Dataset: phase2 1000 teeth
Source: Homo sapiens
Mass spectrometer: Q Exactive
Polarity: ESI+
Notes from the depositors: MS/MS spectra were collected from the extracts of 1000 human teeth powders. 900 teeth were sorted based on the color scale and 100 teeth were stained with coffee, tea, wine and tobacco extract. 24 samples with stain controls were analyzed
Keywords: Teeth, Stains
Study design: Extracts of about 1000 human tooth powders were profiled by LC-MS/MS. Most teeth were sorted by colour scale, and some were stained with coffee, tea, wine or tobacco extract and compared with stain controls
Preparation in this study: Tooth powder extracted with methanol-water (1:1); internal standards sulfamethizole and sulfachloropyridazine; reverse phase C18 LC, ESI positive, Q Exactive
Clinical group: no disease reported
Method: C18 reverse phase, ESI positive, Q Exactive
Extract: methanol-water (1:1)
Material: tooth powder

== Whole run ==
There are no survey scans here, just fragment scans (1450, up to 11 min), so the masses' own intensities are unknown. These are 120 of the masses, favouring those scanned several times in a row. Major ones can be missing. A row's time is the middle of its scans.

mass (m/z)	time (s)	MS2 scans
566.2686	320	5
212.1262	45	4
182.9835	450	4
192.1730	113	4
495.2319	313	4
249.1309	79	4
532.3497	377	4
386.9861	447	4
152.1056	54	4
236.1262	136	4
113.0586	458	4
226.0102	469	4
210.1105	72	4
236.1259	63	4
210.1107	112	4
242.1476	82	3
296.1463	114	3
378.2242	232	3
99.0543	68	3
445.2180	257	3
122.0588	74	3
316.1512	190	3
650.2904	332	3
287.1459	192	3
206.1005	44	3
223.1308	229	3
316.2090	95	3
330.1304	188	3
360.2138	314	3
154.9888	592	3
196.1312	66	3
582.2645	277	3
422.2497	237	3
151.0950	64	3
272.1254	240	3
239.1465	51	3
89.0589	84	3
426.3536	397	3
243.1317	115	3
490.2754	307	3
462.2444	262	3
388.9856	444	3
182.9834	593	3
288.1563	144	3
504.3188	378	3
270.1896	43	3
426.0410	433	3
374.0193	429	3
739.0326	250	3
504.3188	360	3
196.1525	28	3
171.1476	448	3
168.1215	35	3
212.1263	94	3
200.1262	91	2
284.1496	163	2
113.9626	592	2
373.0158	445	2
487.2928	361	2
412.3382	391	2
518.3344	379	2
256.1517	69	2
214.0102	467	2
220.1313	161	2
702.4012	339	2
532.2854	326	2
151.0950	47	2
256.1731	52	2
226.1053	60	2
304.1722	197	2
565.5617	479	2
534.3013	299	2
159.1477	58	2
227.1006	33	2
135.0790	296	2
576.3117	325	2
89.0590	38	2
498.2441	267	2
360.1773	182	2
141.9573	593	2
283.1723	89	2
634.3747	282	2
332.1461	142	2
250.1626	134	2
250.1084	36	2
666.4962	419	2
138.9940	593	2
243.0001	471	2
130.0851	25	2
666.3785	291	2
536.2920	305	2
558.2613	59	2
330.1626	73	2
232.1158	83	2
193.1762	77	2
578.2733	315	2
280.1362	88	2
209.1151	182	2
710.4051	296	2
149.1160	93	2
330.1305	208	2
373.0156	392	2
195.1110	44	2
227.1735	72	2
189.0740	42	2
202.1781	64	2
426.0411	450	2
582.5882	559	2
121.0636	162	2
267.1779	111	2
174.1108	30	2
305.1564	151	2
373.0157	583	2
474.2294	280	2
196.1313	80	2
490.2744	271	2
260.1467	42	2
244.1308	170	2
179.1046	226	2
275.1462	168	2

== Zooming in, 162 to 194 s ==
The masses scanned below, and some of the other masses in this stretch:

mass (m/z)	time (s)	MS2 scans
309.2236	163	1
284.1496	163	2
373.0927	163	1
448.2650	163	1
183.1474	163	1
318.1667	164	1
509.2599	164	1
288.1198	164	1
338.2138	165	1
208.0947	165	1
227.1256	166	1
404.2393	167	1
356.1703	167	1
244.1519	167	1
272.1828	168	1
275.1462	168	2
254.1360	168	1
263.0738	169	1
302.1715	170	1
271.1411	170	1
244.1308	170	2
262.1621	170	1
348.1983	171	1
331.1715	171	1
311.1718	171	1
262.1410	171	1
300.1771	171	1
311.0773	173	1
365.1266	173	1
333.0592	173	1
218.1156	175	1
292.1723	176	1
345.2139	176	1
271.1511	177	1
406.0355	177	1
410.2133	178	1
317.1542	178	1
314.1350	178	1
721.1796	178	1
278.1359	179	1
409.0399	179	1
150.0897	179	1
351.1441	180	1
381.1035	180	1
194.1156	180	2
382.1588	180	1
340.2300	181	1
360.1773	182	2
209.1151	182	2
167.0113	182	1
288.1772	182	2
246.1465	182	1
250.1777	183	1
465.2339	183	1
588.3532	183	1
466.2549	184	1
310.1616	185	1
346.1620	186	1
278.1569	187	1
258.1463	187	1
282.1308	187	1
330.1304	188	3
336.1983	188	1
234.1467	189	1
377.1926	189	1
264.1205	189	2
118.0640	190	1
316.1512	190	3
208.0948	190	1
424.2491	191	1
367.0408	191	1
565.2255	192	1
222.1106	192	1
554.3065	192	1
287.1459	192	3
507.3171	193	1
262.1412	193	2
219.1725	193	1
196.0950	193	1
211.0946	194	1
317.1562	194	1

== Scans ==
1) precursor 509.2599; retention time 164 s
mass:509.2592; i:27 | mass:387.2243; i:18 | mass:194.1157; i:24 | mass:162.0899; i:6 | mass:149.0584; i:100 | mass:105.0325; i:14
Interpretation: Ion formula probably C29H37N2O6+.
Annotated peaks: 105.0325: C7H5O+; 149.0584: C9H9O2+; 162.0899: C10H12NO+; 194.1157: C11H16NO2+; 387.2243: C22H31N2O4+; 509.2592: precursor

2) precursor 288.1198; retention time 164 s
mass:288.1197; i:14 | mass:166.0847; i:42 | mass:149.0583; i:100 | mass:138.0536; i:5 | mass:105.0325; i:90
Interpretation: Ion formula C16H18NO4+; adduct and structure open.
Candidates for C16H17NO4 [M+H]+, with the chance of each: 2-(2-ethyl-3,4-dihydroxypyridin-1-ium-1-yl)ethyl benzoate, CCc1c(O)c(=O)ccn1CCOC(=O)c1ccccc1 (in silico) 0.08; O=C(NC(CO)Cc1ccc(O)c(O)c1)c1ccccc1 0.04; none of these 0.88
Annotated peaks: 105.0325: C7H5O+; 138.0536: C7H8NO2+; 149.0583: C9H9O2+; 166.0847: C9H12NO2+; 288.1197: precursor

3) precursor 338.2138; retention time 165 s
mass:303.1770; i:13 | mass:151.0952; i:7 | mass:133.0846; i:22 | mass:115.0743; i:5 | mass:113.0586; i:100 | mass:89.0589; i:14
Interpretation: C15H32NO7+; most likely C15H28O7 as [M+NH4]+. No structure assigned.
Annotated peaks: 89.0589: C4H9O2+; 113.0586: C6H9O2+; 115.0743: C6H11O2+; 133.0846: C6H13O3+; 151.0952: C6H15O4+; 303.1770: C15H27O6+ (loss of H2O + NH3)

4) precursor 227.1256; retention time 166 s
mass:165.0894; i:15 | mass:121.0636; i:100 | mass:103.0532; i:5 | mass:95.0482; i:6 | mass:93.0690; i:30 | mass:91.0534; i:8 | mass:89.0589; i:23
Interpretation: Ion formula C12H19O4+; adduct and structure open. Likely class: Phenol ethers.
Annotated peaks: 89.0589: C4H9O2+; 91.0534: C7H7+; 93.0690: C7H9+; 95.0482: C6H7O+; 103.0532: C8H7+; 121.0636: C8H9O+; 165.0894: C10H13O2+ (loss of C2H6O2)

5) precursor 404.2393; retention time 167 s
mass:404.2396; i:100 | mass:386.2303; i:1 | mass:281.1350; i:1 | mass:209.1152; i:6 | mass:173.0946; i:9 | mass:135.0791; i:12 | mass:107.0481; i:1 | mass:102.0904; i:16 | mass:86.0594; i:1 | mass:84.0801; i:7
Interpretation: C23H34NO5+; most likely C23H33NO5 as [M+H]+. No structure assigned.
Candidates for C23H33NO5 [M+H]+, with the chance of each: CN(C)CC(O)COc1ccc(C(C)(C)c2ccc(OCC(O)CO)cc2)cc1 (in silico) 0.10; CCNCC(O)COc1ccc(C(C)(C)c2ccc(OCC(O)CO)cc2)cc1 (in silico) 0.09; none of these 0.81
Annotated peaks: 84.0801: C5H10N+; 86.0594: C4H8NO+; 102.0904: C5H12NO+; 107.0481: C7H7O+; 135.0791: C9H11O+; 173.0946: C12H13O+; 209.1152: C12H17O3+; 281.1350: C15H21O5+; 386.2303: C23H32NO4+ (loss of H2O); 404.2396: precursor

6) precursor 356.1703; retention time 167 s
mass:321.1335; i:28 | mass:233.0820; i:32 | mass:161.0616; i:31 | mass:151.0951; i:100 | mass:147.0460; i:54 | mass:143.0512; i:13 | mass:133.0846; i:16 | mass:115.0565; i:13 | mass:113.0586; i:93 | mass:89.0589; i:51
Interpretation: Neutral losses: H2O + NH3 to 321.1335. Tentative formulas, best first: C14H30NO7S+ 0.61. Under C14H30NO7S+: assigned product ions: 321.1335 C14H25O6S+, 161.0616 C7H13O2S+, 151.0951 C6H15O4+, 147.0460 C6H11O2S+, 143.0512 C7H11OS+, 133.0846 C6H13O3+, 115.0565 C6H11S+, 113.0586 C6H9O2+, 89.0589 C4H9O2+.

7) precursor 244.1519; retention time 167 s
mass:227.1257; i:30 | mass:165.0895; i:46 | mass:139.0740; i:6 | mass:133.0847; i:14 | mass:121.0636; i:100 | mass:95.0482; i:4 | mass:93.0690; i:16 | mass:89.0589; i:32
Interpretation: Ion formula C12H22NO4+; adduct and structure open. Likely class: Phenol ethers.
Annotated peaks: 89.0589: C4H9O2+; 93.0690: C7H9+; 95.0482: C6H7O+; 121.0636: C8H9O+; 133.0847: C6H13O3+; 139.0740: C8H11O2+; 165.0895: C10H13O2+; 227.1257: C12H19O4+ (loss of NH3)

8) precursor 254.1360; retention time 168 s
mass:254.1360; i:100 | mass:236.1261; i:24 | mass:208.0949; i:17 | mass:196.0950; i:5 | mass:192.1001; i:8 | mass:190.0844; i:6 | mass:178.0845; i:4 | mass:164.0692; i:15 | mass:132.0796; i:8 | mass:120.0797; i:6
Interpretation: Tentatively ethyl 4-[bis(2-hydroxyethyl)amino]benzoate, CCOC(=O)c1ccc(N(CCO)CCO)cc1 or a related isomer (C13H19NO4, [M+H]+).
Candidates for C13H19NO4 [M+H]+, with the chance of each: ethyl 4-[bis(2-hydroxyethyl)amino]benzoate, CCOC(=O)c1ccc(N(CCO)CCO)cc1 0.42; ethyl 3-[bis(2-hydroxyethyl)amino]benzoate, CCOC(=O)c1cccc(N(CCO)CCO)c1 0.25; none of these 0.33
Annotated peaks: 120.0797: C8H10N+; 132.0796: C9H10N+; 164.0692: C9H10NO2+ (loss of C4H10O2); 178.0845: C10H12NO2+ (loss of C3H8O2); 190.0844: C11H12NO2+; 192.1001: C11H14NO2+ (loss of C2H6O2); 196.0950: C10H14NO3+ (loss of C3H6O); 208.0949: C11H14NO3+ (loss of C2H6O); 236.1261: C13H18NO3+ (loss of H2O); 254.1360: precursor

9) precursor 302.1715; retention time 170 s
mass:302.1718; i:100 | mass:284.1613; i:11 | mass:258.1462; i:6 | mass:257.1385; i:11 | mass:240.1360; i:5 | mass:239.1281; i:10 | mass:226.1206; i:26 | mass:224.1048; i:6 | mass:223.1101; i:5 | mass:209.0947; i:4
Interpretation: C18H24NO3+; most likely C18H23NO3 as [M+H]+. No structure assigned.
Annotated peaks: 209.0947: C15H13O+; 223.1101: C16H15O+; 224.1048: C15H14NO+; 226.1206: C15H16NO+ (loss of C3H8O2); 239.1281: C16H17NO+•; 240.1360: C16H18NO+ (loss of C2H6O2); 257.1385: C16H19NO2+•; 258.1462: C16H20NO2+ (loss of C2H4O); 284.1613: C18H22NO2+ (loss of H2O); 302.1718: precursor

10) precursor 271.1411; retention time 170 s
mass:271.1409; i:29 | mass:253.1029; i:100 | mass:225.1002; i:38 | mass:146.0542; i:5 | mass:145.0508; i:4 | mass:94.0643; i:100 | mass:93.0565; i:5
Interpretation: Neutral losses: C2H6O to 225.1002. Fragments with one fitting formula: 94.0643 C6H8N+.

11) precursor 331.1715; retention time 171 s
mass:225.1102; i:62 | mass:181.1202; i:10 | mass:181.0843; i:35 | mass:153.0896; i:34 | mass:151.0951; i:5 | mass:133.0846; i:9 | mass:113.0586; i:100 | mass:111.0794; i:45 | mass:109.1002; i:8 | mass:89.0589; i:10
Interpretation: Ion formula probably C16H27O7+.
Annotated peaks: 89.0589: C4H9O2+; 109.1002: C8H13+; 111.0794: C7H11O+; 113.0586: C6H9O2+; 133.0846: C6H13O3+; 151.0951: C6H15O4+; 153.0896: C9H13O2+; 181.0843: C10H13O3+; 181.1202: C11H17O2+; 225.1102: C12H17O4+

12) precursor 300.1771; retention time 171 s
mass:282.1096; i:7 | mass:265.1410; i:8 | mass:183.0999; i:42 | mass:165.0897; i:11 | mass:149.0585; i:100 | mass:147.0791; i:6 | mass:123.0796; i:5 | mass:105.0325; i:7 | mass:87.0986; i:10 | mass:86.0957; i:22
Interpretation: Ion formula probably C15H26NO5+.
Annotated peaks: 86.0957: C5H12N+; 105.0325: C7H5O+; 123.0796: C8H11O+; 147.0791: C10H11O+; 149.0585: C9H9O2+; 165.0897: C10H13O2+; 183.0999: C10H15O3+; 265.1410: C15H21O4+ (loss of H2O + NH3)

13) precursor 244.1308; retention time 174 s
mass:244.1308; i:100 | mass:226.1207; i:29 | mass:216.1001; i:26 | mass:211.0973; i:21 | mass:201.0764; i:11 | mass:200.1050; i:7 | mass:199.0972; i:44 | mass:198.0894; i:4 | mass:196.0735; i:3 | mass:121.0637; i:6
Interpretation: Ion formula C15H18NO2+; adduct and structure open.
Annotated peaks: 121.0637: C8H9O+; 196.0735: C13H10NO+; 198.0894: C13H12NO+ (loss of C2H6O); 199.0972: C13H13NO+•; 200.1050: C13H14NO+ (loss of C2H4O); 201.0764: C12H11NO2+•; 211.0973: C14H13NO+•; 216.1001: C13H14NO2+ (loss of C2H4); 226.1207: C15H16NO+ (loss of H2O); 244.1308: precursor

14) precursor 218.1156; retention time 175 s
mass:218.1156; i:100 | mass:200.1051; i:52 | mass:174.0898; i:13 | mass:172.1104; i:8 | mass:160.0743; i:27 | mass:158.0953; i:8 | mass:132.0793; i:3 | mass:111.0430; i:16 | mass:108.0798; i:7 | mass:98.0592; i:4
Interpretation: C13H16NO2+; most likely C13H15NO2 as [M+H]+. No structure assigned.
Annotated peaks: 98.0592: C5H8NO+; 108.0798: C7H10N+; 111.0430: C6H7O2+; 132.0793: C9H10N+ (loss of C4H6O2); 158.0953: C11H12N+ (loss of C2H4O2); 160.0743: C10H10NO+ (loss of C3H6O); 172.1104: C12H14N+ (loss of CH2O2); 174.0898: C11H12NO+ (loss of C2H4O); 200.1051: C13H14NO+ (loss of H2O); 218.1156: precursor

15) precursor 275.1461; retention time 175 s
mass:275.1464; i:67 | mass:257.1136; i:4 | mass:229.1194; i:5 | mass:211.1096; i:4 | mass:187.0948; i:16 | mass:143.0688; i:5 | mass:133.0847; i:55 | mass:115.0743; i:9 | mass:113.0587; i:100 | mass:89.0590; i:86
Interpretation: Ion formula C13H23O6+; adduct and structure open.
Annotated peaks: 89.0590: C4H9O2+; 113.0587: C6H9O2+; 115.0743: C6H11O2+; 133.0847: C6H13O3+; 143.0688: C7H11O3+; 187.0948: C9H15O4+ (loss of C4H8O2); 275.1464: precursor

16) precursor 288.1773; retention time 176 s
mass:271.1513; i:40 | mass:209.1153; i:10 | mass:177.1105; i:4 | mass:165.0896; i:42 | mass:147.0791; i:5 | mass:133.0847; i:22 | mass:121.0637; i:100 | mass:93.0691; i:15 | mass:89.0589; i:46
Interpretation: Likely 2-[2-[2-(2-phenoxyethoxy)ethoxy]ethoxy]ethanol, OCCOCCOCCOCCOc1ccccc1 (C14H22O5, [M+NH4]+).
Candidates for C14H22O5 [M+NH4]+, with the chance of each: 2-[2-[2-(2-phenoxyethoxy)ethoxy]ethoxy]ethanol, OCCOCCOCCOCCOc1ccccc1 0.75; none of these 0.25
Annotated peaks: 89.0589: C4H9O2+ from *CCOCCO; 93.0691: C7H9+; 121.0637: C8H9O+ from *CCOc1ccccc1; 133.0847: C6H13O3+ from *CCOCCOCCO; 147.0791: C10H11O+; 177.1105: C8H17O4+ from *CCOCCOCCOCCO; 209.1153: C12H17O3+ from *CCOCCOCCOc1ccccc1; 271.1513: C14H23O5+ (loss of NH3)

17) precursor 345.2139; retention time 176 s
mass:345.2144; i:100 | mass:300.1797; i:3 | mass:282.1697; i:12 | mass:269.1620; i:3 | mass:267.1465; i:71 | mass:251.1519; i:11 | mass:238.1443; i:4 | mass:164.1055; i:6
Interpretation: C20H29N2O3+; most likely C20H28N2O3 as [M+H]+. No structure assigned.
Annotated peaks: 164.1055: C10H14NO+; 251.1519: C17H19N2+; 267.1465: C17H19N2O+; 269.1620: C17H21N2O+ (loss of C3H8O2); 282.1697: C18H22N2O+•; 345.2144: precursor

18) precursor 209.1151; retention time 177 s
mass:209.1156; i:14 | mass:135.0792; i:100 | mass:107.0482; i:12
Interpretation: Ion formula C12H17O3+; adduct and structure open.
Annotated peaks: 107.0482: C7H7O+; 135.0792: C9H11O+ (loss of C3H6O2); 209.1156: precursor

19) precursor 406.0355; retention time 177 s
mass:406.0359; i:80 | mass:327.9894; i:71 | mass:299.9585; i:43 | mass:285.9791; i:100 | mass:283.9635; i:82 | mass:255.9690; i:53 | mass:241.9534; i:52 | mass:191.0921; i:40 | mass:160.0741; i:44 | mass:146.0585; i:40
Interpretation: Neutral losses: C6H6 to 327.9894. Tentative formulas, best first: C17H17BrN3O4+ 0.56. Top candidate: [M+H]+ of C17H16BrN3O4. Under C17H17BrN3O4+: peaks explained: 327.9894 C11H11BrN3O4+, 299.9585 C9H7BrN3O4+, 285.9791 C9H9BrN3O3+, 283.9635 C9H7BrN3O3+, 255.9690 C8H7BrN3O2+, 241.9534 C7H5BrN3O2+, 160.0741 C10H10NO+, 146.0585 C9H8NO+.

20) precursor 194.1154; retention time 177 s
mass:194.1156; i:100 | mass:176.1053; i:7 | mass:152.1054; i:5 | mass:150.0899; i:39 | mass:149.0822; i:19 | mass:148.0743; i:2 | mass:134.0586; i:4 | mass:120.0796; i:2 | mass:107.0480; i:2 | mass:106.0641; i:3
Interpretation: Ion formula C11H16NO2+; adduct and structure open.
Annotated peaks: 106.0641: C7H8N+ (loss of C4H8O2); 107.0480: C7H7O+ (loss of C4H9NO); 120.0796: C8H10N+ (loss of C3H6O2); 134.0586: C8H8NO+ (loss of C3H8O); 148.0743: C9H10NO+ (loss of C2H6O); 149.0822: C9H11NO+•; 150.0899: C9H12NO+ (loss of C2H4O); 152.1054: C9H14NO+ (loss of C2H2O); 176.1053: C11H14NO+ (loss of H2O); 194.1156: precursor

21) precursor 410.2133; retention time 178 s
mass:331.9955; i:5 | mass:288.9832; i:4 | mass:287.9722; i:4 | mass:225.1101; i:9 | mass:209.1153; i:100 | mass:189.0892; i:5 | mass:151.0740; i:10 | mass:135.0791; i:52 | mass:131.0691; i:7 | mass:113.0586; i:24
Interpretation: C21H32NO7+; most likely C21H28O7 as [M+NH4]+. No structure assigned.
Candidates for C21H28O7 [M+NH4]+, with the chance of each: CC(C)(c1ccc(OCC(O)CO)cc1)c1ccc(OCC(O)COO)cc1 (in silico) 0.09; CC(C)(c1ccc(OCC(O)CO)cc1)c1ccc(OCC(CO)OO)cc1 (in silico) 0.03; CC(C)(c1ccc(OCC(O)CO)cc1)c1ccc(OCC(O)CO)cc1O (in silico) 0.03; none of these 0.85
Annotated peaks: 113.0586: C6H9O2+; 131.0691: C6H11O3+; 135.0791: C9H11O+; 151.0740: C9H11O2+; 189.0892: C12H13O2+; 209.1153: C12H17O3+; 225.1101: C12H17O4+

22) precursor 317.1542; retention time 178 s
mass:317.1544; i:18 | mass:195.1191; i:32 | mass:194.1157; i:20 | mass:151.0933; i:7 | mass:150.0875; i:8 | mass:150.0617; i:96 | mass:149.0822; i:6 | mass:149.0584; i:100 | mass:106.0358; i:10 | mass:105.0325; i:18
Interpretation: No annotation.

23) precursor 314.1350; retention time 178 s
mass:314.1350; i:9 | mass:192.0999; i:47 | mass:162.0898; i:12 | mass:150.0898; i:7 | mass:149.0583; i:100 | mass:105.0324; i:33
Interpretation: Ion formula C18H20NO4+; adduct and structure open.
Annotated peaks: 105.0324: C7H5O+; 149.0583: C9H9O2+; 150.0898: C9H12NO+; 162.0898: C10H12NO+; 192.0999: C11H14NO2+; 314.1350: precursor

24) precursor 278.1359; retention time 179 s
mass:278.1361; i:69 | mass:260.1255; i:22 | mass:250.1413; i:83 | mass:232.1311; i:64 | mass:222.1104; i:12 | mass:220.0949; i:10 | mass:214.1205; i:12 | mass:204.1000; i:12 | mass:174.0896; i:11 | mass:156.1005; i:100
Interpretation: C15H20NO4+; most likely C15H19NO4 as [M+H]+. No structure assigned.
Annotated peaks: 156.1005: C8H14NO2+; 174.0896: C11H12NO+; 204.1000: C12H14NO2+ (loss of C3H6O2); 214.1205: C14H16NO+ (loss of CH2O2 + H2O); 220.0949: C12H14NO3+ (loss of C3H6O); 222.1104: C12H16NO3+ (loss of C3H4O); 232.1311: C14H18NO2+ (loss of CH2O2); 250.1413: C14H20NO3+ (loss of CO); 260.1255: C15H18NO3+ (loss of H2O); 278.1361: precursor

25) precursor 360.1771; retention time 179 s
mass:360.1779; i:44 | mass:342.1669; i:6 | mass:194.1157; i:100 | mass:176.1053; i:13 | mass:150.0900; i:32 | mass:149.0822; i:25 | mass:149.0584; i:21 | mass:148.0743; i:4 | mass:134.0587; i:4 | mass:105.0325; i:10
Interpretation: C20H26NO5+; most likely C20H25NO5 as [M+H]+. No structure assigned. Likely class: Benzene and substituted derivatives.
Annotated peaks: 105.0325: C7H5O+; 134.0587: C8H8NO+; 148.0743: C9H10NO+; 149.0584: C9H9O2+; 149.0822: C9H11NO+•; 150.0900: C9H12NO+; 176.1053: C11H14NO+; 194.1157: C11H16NO2+; 342.1669: C20H24NO4+ (loss of H2O); 360.1779: precursor

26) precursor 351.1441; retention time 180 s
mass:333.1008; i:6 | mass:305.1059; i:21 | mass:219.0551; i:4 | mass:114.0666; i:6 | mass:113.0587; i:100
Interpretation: Ion formula probably C18H24ClN2O3+. Another ion of the same compound would help confirm this.
Annotated peaks: 113.0587: C6H9O2+; 219.0551: C13H12ClO+

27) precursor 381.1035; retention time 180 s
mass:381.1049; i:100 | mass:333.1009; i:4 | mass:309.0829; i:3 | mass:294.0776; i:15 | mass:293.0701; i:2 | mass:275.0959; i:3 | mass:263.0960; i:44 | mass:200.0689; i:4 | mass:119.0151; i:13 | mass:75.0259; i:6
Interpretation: Tentative formulas, best first: C12H21N4O8S+ 0.27.

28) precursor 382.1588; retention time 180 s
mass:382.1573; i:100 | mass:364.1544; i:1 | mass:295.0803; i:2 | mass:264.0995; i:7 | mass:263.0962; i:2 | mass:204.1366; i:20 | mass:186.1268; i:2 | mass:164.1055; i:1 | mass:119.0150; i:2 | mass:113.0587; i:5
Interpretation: Appears at about the same time as scan 25, and the two masses fit one molecule, C20H25NO5, as [M+H]+ there and [M+Na]+ here. That would make the ion C20H25NNaO5+.
Annotated peaks: 113.0587: C6H9O2+; 164.1055: C10H14NO+; 186.1268: C13H16N+; 204.1366: C13H18NO+; 264.0995: C17H14NO2+; 382.1573: precursor

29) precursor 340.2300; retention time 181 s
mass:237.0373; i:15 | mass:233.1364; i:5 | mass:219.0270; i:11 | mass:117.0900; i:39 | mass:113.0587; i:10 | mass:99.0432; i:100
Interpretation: C15H34NO7+; most likely C15H30O7 as [M+NH4]+. No structure assigned.
Candidates for C15H30O7 [M+NH4]+, with the chance of each: CCOCCOCCOCCC(=O)OCCOCCOCC (in silico) 0.20; none of these 0.80
Annotated peaks: 99.0432: C5H7O2+; 113.0587: C6H9O2+; 117.0900: C6H13O2+

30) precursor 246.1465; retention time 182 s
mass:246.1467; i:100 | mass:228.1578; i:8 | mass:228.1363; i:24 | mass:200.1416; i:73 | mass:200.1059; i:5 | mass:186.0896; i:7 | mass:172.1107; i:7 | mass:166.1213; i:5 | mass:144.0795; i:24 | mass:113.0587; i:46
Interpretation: C15H20NO2+; most likely C15H19NO2 as [M+H]+. No structure assigned.
Candidates for C15H19NO2 [M+H]+, with the chance of each: Sterostrein M, CC1(C)CC2C(=O)c3cnccc3C(C)(O)C2C1 0.08; Cc1c(C)c2c(c3c1C(C)CC3C)NC(=O)C2O 0.03; none of these 0.89
Annotated peaks: 113.0587: C6H9O2+; 144.0795: C10H10N+; 166.1213: C10H16NO+ (loss of C5H4O); 172.1107: C12H14N+ (loss of C3H6O2); 186.0896: C12H12NO+ (loss of C3H8O); 200.1059: C13H14NO+ (loss of C2H6O); 200.1416: C14H18N+ (loss of CH2O2); 228.1363: C15H18NO+ (loss of H2O); 246.1467: precursor

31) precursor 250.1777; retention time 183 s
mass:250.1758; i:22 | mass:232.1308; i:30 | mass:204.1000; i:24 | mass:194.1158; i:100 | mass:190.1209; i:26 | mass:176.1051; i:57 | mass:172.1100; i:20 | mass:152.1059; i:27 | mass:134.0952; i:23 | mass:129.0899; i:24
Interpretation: C15H24NO2+; most likely C15H23NO2 as [M+H]+. No structure assigned.
Annotated peaks: 129.0899: C7H13O2+; 134.0952: C9H12N+; 152.1059: C9H14NO+ (loss of C6H10O); 172.1100: C12H14N+; 176.1051: C11H14NO+ (loss of C4H10O); 190.1209: C12H16NO+ (loss of C3H8O); 194.1158: C11H16NO2+ (loss of C4H8); 250.1758: precursor

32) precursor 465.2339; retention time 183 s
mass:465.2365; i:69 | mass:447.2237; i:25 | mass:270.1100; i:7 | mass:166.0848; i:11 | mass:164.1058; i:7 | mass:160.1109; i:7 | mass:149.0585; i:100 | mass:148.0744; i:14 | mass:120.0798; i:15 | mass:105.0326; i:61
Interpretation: C27H33N2O5+; most likely C27H32N2O5 as [M+H]+. No structure assigned. Likely class: Benzene and substituted derivatives.
Annotated peaks: 105.0326: C7H5O+; 120.0798: C8H10N+; 148.0744: C9H10NO+; 149.0585: C9H9O2+; 160.1109: C11H14N+; 164.1058: C10H14NO+; 166.0848: C9H12NO2+; 270.1100: C16H16NO3+; 447.2237: C27H31N2O4+ (loss of H2O); 465.2365: precursor

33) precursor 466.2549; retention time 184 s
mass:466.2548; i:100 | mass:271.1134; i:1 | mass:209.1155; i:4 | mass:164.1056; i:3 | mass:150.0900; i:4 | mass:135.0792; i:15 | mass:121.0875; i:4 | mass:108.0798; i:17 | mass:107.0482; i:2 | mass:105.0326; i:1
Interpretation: Formula C28H35NO5 ([M+H]+), rings plus double bonds: 12. No structure assigned.
Annotated peaks: 105.0326: C7H5O+; 107.0482: C7H7O+; 108.0798: C7H10N+; 121.0875: C8H11N+•; 135.0792: C9H11O+; 150.0900: C9H12NO+; 164.1056: C10H14NO+; 209.1155: C12H17O3+; 466.2548: precursor

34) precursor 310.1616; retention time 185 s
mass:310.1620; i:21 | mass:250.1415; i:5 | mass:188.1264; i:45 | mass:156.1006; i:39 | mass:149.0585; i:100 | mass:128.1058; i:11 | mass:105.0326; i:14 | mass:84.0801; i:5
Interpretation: Ion formula probably C16H24NO5+.
Annotated peaks: 84.0801: C5H10N+; 105.0326: C7H5O+; 128.1058: C7H14NO+; 149.0585: C9H9O2+; 156.1006: C8H14NO2+; 188.1264: C9H18NO3+; 250.1415: C14H20NO3+ (loss of C2H4O2); 310.1620: precursor

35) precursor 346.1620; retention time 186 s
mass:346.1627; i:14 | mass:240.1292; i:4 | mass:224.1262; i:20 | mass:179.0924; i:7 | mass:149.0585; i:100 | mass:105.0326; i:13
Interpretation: C19H24NO5+; most likely C19H23NO5 as [M+H]+. No structure assigned.
Annotated peaks: 105.0326: C7H5O+; 149.0585: C9H9O2+; 224.1262: C12H18NO3+; 346.1627: precursor

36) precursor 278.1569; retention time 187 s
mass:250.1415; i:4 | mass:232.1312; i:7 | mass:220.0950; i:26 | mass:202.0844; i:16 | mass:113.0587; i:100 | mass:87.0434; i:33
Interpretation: C12H24NO6+; most likely C12H20O6 as [M+NH4]+. No structure assigned.
Candidates for C12H20O6 [M+NH4]+, with the chance of each: 2-[2-(2-acetyloxyethoxy)ethoxy]ethyl 2-methylprop-2-enoate, C=C(C)C(=O)OCCOCCOCCOC(C)=O (in silico) 0.15; none of these 0.85
Annotated peaks: 87.0434: C4H7O2+; 113.0587: C6H9O2+

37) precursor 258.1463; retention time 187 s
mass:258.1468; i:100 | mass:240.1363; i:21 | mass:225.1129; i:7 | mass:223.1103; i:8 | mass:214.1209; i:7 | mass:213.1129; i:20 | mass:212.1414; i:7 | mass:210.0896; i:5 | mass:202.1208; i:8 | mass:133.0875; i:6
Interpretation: C16H20NO2+; most likely C16H19NO2 as [M+H]+. No structure assigned.
Annotated peaks: 202.1208: C13H16NO+ (loss of C3H4O); 210.0896: C14H12NO+; 212.1414: C15H18N+ (loss of CH2O2); 213.1129: C14H15NO+•; 214.1209: C14H16NO+ (loss of C2H4O); 223.1103: C16H15O+ (loss of H2O + NH3); 225.1129: C15H15NO+•; 240.1363: C16H18NO+ (loss of H2O); 258.1468: precursor

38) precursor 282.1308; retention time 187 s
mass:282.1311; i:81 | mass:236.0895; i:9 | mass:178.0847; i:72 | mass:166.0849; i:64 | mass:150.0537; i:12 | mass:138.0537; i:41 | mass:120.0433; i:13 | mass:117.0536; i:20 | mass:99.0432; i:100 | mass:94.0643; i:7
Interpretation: C14H20NO5+; most likely C14H19NO5 as [M+H]+. No structure assigned.
Annotated peaks: 94.0643: C6H8N+; 99.0432: C5H7O2+; 117.0536: C5H9O3+; 120.0433: C7H6NO+; 138.0537: C7H8NO2+; 150.0537: C8H8NO2+; 166.0849: C9H12NO2+; 178.0847: C10H12NO2+; 236.0895: C12H14NO4+ (loss of C2H6O); 282.1311: precursor

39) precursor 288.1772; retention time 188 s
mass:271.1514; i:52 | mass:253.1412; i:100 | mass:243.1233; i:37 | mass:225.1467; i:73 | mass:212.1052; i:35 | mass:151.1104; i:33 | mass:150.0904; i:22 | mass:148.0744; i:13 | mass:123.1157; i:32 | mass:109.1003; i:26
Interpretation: Ion formula C14H26NO5+; adduct and structure open.
Annotated peaks: 109.1003: C8H13+; 123.1157: C9H15+; 150.0904: C9H12NO+; 151.1104: C10H15O+; 225.1467: C13H21O3+ (loss of CH5NO2); 253.1412: C14H21O4+ (loss of H2O + NH3); 271.1514: C14H23O5+ (loss of NH3)

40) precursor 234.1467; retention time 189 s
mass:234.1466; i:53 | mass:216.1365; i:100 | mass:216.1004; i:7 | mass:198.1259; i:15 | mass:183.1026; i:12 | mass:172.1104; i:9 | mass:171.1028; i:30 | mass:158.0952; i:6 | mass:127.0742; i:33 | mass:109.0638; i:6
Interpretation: Ion formula C14H20NO2+; adduct and structure open.
Annotated peaks: 109.0638: C7H9O+; 127.0742: C7H11O2+; 158.0952: C11H12N+ (loss of C3H8O2); 171.1028: C12H13N+•; 172.1104: C12H14N+ (loss of C2H6O2); 183.1026: C13H13N+•; 198.1259: C14H16N+ (loss of 2 H2O); 216.1365: C14H18NO+ (loss of H2O); 234.1466: precursor

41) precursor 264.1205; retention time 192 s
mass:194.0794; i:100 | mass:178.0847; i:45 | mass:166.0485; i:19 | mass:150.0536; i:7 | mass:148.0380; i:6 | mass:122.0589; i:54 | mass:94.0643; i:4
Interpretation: Ion formula C14H18NO4+; adduct and structure open.
Annotated peaks: 94.0643: C6H8N+; 122.0589: C7H8NO+; 148.0380: C8H6NO2+; 150.0536: C8H8NO2+; 166.0485: C8H8NO3+ (loss of C6H10O); 178.0847: C10H12NO2+ (loss of C4H6O2); 194.0794: C10H12NO3+ (loss of C4H6O)

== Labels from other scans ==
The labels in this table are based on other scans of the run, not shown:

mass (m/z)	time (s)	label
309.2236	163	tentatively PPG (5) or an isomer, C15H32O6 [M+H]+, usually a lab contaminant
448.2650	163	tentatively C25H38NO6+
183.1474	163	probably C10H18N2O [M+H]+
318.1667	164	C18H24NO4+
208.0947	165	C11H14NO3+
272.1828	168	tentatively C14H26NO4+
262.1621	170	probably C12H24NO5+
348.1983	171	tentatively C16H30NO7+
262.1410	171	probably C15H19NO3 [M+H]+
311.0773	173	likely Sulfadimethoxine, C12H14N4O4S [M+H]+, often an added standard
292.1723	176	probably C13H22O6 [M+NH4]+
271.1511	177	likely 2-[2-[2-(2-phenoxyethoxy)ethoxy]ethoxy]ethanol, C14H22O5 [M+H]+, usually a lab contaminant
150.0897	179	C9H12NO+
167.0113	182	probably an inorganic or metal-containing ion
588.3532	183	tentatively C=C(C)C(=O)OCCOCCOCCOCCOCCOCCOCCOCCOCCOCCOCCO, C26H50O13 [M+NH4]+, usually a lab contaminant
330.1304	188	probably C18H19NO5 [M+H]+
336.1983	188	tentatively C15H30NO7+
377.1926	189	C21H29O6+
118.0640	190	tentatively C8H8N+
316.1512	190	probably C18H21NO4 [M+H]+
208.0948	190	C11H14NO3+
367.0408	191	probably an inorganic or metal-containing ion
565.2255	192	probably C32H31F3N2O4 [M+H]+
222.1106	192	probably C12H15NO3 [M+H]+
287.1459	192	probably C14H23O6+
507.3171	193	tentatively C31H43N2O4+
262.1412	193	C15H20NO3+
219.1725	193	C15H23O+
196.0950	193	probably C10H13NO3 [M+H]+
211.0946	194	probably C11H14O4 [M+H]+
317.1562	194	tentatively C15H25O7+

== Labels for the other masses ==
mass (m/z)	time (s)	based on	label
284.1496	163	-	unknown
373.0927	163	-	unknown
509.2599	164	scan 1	tentatively C29H37N2O6+
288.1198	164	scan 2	C16H18NO4+
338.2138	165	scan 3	probably C15H28O7 [M+NH4]+
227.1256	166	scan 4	C12H19O4+
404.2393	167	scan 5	probably C23H33NO5 [M+H]+
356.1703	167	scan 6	unknown
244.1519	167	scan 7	C12H22NO4+
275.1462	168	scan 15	C13H23O6+
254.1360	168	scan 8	tentatively ethyl 4-[bis(2-hydroxyethyl)amino]benzoate or an isomer, C13H19NO4 [M+H]+
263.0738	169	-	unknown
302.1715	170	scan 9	probably C18H23NO3 [M+H]+
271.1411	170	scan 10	unknown
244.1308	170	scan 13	C15H18NO2+
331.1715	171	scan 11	tentatively C16H27O7+
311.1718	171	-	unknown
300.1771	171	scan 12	tentatively C15H26NO5+
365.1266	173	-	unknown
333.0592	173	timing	probably [M+Na]+ of the molecule that gives 311.0773 (likely Sulfadimethoxine), often an added standard
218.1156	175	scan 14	probably C13H15NO2 [M+H]+
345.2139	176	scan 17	probably C20H28N2O3 [M+H]+
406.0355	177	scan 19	unknown
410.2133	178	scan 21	probably C21H28O7 [M+NH4]+
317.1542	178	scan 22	unknown
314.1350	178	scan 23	C18H20NO4+
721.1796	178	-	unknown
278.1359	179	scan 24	probably C15H19NO4 [M+H]+
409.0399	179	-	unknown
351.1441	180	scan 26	tentatively C18H24ClN2O3+
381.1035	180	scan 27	unknown
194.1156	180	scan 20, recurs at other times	C11H16NO2+ (perhaps background, or a peak's tail)
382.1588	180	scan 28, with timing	probably [M+Na]+ of the molecule that gives 360.1773 (C20H25NO5)
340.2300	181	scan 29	probably C15H30O7 [M+NH4]+
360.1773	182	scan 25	probably C20H25NO5 [M+H]+
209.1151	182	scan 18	C12H17O3+
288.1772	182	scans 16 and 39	likely 2-[2-[2-(2-phenoxyethoxy)ethoxy]ethoxy]ethanol, C14H22O5 [M+NH4]+, usually a lab contaminant
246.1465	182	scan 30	probably C15H19NO2 [M+H]+
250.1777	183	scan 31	probably C15H23NO2 [M+H]+
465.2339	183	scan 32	probably C27H32N2O5 [M+H]+
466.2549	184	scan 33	probably C28H35NO5 [M+H]+
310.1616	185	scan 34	tentatively C16H24NO5+
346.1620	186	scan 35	probably C19H23NO5 [M+H]+
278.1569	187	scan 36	probably C12H20O6 [M+NH4]+
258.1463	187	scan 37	probably C16H19NO2 [M+H]+
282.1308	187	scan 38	probably C14H19NO5 [M+H]+
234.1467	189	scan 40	C14H20NO2+
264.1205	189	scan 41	C14H18NO4+
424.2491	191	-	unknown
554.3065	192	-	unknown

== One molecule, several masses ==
- At 173 s, 2 masses probably come from one molecule, likely Sulfadimethoxine (C12H14N4O4S), often an added standard: 311.0773 [M+H]+ and 333.0592 [M+Na]+.
- At 182 s, 2 masses probably come from one molecule, C20H25NO5: 360.1773 [M+H]+ and 382.1588 [M+Na]+.